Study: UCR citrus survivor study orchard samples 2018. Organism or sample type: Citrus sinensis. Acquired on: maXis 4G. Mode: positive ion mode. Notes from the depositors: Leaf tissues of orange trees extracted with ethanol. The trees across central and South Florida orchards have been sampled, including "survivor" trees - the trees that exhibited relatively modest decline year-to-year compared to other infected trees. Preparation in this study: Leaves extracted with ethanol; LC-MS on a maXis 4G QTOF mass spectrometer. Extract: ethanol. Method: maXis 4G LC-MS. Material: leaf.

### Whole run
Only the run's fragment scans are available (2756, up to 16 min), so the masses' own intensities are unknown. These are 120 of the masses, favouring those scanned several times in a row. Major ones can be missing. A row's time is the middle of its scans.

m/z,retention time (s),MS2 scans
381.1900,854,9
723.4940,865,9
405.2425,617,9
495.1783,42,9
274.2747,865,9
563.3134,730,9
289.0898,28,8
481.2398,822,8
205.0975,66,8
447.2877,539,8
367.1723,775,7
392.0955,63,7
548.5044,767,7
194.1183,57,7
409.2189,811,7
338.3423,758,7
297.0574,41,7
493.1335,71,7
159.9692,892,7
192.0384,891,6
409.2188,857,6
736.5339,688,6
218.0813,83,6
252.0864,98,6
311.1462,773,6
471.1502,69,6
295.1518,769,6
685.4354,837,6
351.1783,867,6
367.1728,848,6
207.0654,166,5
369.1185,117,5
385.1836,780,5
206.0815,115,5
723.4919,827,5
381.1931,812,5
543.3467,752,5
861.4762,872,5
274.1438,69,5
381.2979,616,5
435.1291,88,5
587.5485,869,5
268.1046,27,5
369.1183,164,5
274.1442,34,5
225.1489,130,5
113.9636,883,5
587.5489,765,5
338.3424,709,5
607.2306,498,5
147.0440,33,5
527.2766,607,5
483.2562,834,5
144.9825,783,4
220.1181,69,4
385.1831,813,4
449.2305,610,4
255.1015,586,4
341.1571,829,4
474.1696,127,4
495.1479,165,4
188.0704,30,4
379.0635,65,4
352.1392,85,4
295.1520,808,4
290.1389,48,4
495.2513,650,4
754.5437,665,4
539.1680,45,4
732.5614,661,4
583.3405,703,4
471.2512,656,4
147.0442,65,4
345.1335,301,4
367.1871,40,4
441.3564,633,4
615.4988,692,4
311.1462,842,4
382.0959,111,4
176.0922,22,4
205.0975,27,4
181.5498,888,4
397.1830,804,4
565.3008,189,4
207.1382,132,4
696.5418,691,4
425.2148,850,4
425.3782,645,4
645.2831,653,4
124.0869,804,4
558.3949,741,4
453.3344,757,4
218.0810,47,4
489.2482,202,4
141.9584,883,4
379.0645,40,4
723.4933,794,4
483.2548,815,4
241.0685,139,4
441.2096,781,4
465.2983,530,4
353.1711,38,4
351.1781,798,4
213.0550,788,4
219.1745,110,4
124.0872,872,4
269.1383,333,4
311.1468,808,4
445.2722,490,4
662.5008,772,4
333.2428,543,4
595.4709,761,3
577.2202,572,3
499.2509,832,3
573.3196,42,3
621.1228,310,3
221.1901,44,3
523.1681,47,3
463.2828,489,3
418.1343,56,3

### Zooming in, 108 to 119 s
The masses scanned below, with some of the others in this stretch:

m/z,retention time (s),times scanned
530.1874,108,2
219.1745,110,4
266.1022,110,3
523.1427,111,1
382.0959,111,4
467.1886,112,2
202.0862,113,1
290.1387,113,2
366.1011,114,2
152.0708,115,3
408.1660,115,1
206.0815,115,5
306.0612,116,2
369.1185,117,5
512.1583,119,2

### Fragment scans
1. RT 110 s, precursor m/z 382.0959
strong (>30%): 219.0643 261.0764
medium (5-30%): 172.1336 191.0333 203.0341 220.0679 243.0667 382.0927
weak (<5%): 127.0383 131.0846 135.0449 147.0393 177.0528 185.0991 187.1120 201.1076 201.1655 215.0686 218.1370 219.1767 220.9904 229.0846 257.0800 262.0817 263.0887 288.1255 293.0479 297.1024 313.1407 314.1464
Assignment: Ion formula probably C17H20NO7S+.
Peak formulas, by exact mass: 382.0927: C17H20NO7S+ precursor; 261.0764: C14H13O5+; 219.0643: C12H11O4+; 203.0341: C11H7O4+; 191.0333: C10H7O4+

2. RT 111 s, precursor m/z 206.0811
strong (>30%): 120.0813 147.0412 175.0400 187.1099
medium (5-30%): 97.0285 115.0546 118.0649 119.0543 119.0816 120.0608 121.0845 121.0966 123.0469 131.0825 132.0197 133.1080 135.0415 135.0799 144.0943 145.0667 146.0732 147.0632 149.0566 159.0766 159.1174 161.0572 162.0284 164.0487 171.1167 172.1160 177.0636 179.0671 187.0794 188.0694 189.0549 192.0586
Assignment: Composition C11H12NO3+; not identified further. This scan alone may not settle the call.

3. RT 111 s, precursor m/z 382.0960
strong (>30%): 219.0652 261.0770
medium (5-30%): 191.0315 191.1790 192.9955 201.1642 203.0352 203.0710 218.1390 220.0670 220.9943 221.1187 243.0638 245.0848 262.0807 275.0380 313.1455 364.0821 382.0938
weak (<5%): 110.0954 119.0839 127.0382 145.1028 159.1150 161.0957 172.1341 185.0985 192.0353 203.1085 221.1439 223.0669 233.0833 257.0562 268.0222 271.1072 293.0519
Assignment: Ion C17H20NO7S+, likely [M+H]+ of C17H19NO7S; structure open.
Peak formulas, by exact mass: 382.0938: C17H20NO7S+ precursor; 275.0380: C14H11O4S+; 261.0770: C14H13O5+; 245.0848: C11H17O4S+; 219.0652: C12H11O4+; 203.0710: C12H11O3+; 192.9955: C9H5O3S+; 127.0382: C6H7O3+

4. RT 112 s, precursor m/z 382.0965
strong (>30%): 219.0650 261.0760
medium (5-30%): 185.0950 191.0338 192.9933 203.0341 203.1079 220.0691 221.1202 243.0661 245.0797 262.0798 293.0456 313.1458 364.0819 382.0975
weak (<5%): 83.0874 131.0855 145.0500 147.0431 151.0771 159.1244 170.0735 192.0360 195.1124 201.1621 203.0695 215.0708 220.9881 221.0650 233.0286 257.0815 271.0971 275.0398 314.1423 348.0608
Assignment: Ion formula probably C17H20NO7S+.
Peak formulas, by exact mass: 382.0975: C17H20NO7S+ precursor; 261.0760: C14H13O5+; 245.0797: C14H13O4+; 243.0661: C14H11O4+; 219.0650: C12H11O4+; 215.0708: C13H11O3+; 203.0341: C11H7O4+; 191.0338: C10H7O4+

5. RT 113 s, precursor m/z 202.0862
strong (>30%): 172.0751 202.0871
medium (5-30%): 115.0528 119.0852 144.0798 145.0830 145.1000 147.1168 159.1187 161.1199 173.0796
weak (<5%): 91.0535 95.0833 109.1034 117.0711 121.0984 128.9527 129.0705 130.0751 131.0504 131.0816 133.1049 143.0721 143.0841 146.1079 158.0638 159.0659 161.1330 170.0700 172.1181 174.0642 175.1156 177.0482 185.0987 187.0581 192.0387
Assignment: Ion formula probably C12H12NO2+. This scan alone may not settle the call.
Peak formulas, by exact mass: 202.0871: C12H12NO2+ precursor; 172.0751: C11H10NO+ (loss of CH2O); 144.0798: C10H10N+ (loss of C2H2O2); 129.0705: C10H9+ (loss of C2H3NO2); 119.0852: C9H11+ (loss of C3HNO2); 91.0535: C7H7+

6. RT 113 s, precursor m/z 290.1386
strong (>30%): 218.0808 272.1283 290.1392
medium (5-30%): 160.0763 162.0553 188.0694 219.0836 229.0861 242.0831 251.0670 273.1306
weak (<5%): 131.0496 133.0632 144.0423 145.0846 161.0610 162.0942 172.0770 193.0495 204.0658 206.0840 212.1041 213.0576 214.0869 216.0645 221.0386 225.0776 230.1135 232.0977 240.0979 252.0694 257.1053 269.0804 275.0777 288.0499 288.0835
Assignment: Ion C16H20NO4+, likely [M+H]+ of C16H19NO4; structure open. Likely class: Quinolines and derivatives.
Ranked candidates for C16H19NO4 [M+H]+: 0.12 Balfourodine, COc1cccc2c(=O)c3c(n(C)c12)OC(C(C)(C)O)C3; 0.12 COc1cccc2c3c(c(=O)n(C)c12)CC(C(C)(C)O)O3; 0.07 COc1c2c(nc3c(OC)cccc13)OC(C)(C)C(O)C2; 0.04 COc1c2c(nc3c(OC)cccc13)OC(C(C)(C)O)C2; 0.65 something else
Peak formulas, by exact mass: 290.1392: C16H20NO4+ precursor; 272.1283: C16H18NO3+ (loss of H2O); 229.0861: C14H13O3+ (loss of C2H7NO); 218.0808: C12H12NO3+ (loss of C4H8O); 216.0645: C12H10NO3+ (loss of C4H10O); 214.0869: C13H12NO2+ (loss of C3H8O2); 204.0658: C11H10NO3+ (loss of C5H10O); 193.0495: C10H9O4+ (loss of C6H11N); 162.0553: C9H8NO2+; 160.0763: C10H10NO+

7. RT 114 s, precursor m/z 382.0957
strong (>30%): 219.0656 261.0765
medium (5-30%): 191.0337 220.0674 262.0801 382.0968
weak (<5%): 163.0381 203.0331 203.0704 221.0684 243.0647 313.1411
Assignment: Ion formula probably C17H20NO7S+.
Peak formulas, by exact mass: 382.0968: C17H20NO7S+ precursor; 261.0765: C14H13O5+; 219.0656: C12H11O4+; 203.0331: C11H7O4+; 191.0337: C10H7O4+

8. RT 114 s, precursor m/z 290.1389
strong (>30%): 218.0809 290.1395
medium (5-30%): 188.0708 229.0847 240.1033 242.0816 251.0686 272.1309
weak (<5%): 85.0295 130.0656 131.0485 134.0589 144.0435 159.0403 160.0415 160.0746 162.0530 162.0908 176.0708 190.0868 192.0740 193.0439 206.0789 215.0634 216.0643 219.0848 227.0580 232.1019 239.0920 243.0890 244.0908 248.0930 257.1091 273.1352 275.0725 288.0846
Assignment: Ion formula probably C16H20NO4+. This scan alone may not settle the call.
Peak formulas, by exact mass: 290.1395: C16H20NO4+ precursor; 242.0816: C14H12NO3+; 229.0847: C14H13O3+ (loss of C2H7NO); 218.0809: C12H12NO3+ (loss of C4H8O); 190.0868: C11H12NO2+; 188.0708: C11H10NO2+; 144.0435: C9H6NO+; 131.0485: C9H7O+

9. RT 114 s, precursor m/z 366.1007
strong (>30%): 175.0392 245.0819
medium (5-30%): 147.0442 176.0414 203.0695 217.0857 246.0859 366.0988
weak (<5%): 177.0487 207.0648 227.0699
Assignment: Ion formula probably C17H20NO6S+.
Peak formulas, by exact mass: 366.0988: C17H20NO6S+ precursor; 245.0819: C14H13O4+; 217.0857: C13H13O3+; 203.0695: C12H11O3+; 175.0392: C10H7O3+; 147.0442: C9H7O2+

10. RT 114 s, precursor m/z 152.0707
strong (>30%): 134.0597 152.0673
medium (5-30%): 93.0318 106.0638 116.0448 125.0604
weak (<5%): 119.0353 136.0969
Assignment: Likely N-Methylanthranilic Acid, CNc1ccccc1C(=O)O (C8H9NO2, [M+H]+). This scan alone may not settle the call.
Ranked candidates for C8H9NO2 [M+H]+: 0.75 N-Methylanthranilic Acid, CNc1ccccc1C(=O)O; 0.04 1,3-dihydroindole-2,2-diol, OC1(O)Cc2ccccc2N1; 0.21 something else
Peak formulas, by exact mass: 134.0597: C8H8NO+ (loss of H2O); 125.0604: C7H9O2+ (loss of HCN)

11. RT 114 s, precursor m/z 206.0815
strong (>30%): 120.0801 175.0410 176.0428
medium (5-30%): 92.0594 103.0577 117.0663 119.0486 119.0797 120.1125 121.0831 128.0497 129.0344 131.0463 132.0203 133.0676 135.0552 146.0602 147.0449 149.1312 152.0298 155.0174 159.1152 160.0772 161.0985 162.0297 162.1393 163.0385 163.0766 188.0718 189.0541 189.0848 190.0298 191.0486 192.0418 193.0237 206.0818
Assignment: Ion C11H12NO3+, likely [M+H]+ of C11H11NO3; structure open.

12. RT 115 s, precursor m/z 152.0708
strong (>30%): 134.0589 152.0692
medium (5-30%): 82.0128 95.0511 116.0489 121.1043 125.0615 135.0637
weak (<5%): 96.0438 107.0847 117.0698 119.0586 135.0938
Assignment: Composition C8H10NO2+; not identified further. This scan alone may not settle the call.

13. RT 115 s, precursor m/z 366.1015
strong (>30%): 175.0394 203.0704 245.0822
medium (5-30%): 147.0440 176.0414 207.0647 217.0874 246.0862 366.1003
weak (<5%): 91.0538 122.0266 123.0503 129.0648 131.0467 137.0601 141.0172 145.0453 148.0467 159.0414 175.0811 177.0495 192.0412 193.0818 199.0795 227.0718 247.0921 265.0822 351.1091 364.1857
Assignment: Ion formula probably C17H20NO6S+. This scan alone may not settle the call.
Peak formulas, by exact mass: 366.1003: C17H20NO6S+ precursor; 207.0647: C11H11O4+; 203.0704: C12H11O3+; 175.0394: C10H7O3+; 147.0440: C9H7O2+; 91.0538: C7H7+

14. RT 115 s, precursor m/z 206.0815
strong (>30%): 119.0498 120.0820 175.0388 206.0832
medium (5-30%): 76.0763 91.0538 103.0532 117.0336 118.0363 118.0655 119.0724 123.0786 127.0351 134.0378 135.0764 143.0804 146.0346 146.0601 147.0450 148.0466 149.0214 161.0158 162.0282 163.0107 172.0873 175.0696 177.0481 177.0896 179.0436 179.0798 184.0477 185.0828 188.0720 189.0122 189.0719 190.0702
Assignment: Composition C11H12NO3+; not identified further. This scan alone may not settle the call.

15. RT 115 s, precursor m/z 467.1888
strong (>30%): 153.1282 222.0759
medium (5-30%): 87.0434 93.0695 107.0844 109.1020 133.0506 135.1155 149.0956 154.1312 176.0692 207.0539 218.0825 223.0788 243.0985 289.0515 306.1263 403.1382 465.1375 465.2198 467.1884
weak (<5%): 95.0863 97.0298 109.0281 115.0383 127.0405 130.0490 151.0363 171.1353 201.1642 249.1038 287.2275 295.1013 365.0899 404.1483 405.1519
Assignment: Small ions: 153.1282 C10H17O+, 109.1020 C8H13+, 93.0695 C7H9+, 87.0434 C4H7O2+.

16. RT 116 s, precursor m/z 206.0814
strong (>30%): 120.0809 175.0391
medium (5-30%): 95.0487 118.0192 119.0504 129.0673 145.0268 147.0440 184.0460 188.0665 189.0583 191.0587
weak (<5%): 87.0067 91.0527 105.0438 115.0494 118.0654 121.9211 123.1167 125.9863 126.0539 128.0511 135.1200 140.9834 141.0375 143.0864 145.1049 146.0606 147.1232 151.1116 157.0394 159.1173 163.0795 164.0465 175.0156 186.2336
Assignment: Composition C11H12NO3+; not identified further. This scan alone may not settle the call.
Peak formulas, by exact mass: 175.0391: C10H7O3+ (loss of CH5N); 147.0440: C9H7O2+ (loss of C2H5NO); 146.0606: C9H8NO+ (loss of C2H4O2); 120.0809: C8H10N+ (loss of C3H2O3); 95.0487: C6H7O+

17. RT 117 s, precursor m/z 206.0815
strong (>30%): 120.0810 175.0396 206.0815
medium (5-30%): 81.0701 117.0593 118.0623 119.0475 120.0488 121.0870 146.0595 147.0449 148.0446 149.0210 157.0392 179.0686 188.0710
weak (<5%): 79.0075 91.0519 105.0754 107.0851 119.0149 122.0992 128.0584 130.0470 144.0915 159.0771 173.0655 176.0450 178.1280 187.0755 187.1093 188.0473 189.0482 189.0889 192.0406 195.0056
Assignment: Ion C11H12NO3+, likely [M+H]+ of C11H11NO3; structure open.
Peak formulas, by exact mass: 206.0815: C11H12NO3+ precursor; 188.0710: C11H10NO2+ (loss of H2O); 175.0396: C10H7O3+ (loss of CH5N); 147.0449: C9H7O2+ (loss of C2H5NO); 146.0595: C9H8NO+ (loss of C2H4O2); 120.0810: C8H10N+ (loss of C3H2O3); 81.0701: C6H9+

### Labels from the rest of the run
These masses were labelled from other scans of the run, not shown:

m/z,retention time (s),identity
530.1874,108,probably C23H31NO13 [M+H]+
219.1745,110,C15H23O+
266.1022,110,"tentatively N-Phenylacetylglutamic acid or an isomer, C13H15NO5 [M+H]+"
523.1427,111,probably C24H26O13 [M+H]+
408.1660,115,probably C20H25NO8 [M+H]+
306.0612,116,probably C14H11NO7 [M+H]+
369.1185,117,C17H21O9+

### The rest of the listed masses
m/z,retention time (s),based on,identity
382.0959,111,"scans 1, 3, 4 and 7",probably C17H19NO7S [M+H]+
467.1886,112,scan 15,unknown
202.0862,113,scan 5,tentatively C12H12NO2+
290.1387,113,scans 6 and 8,probably C16H19NO4 [M+H]+
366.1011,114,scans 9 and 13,tentatively C17H20NO6S+
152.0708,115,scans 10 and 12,"likely N-Methylanthranilic Acid, C8H9NO2 [M+H]+"
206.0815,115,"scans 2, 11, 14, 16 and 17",probably C11H11NO3 [M+H]+
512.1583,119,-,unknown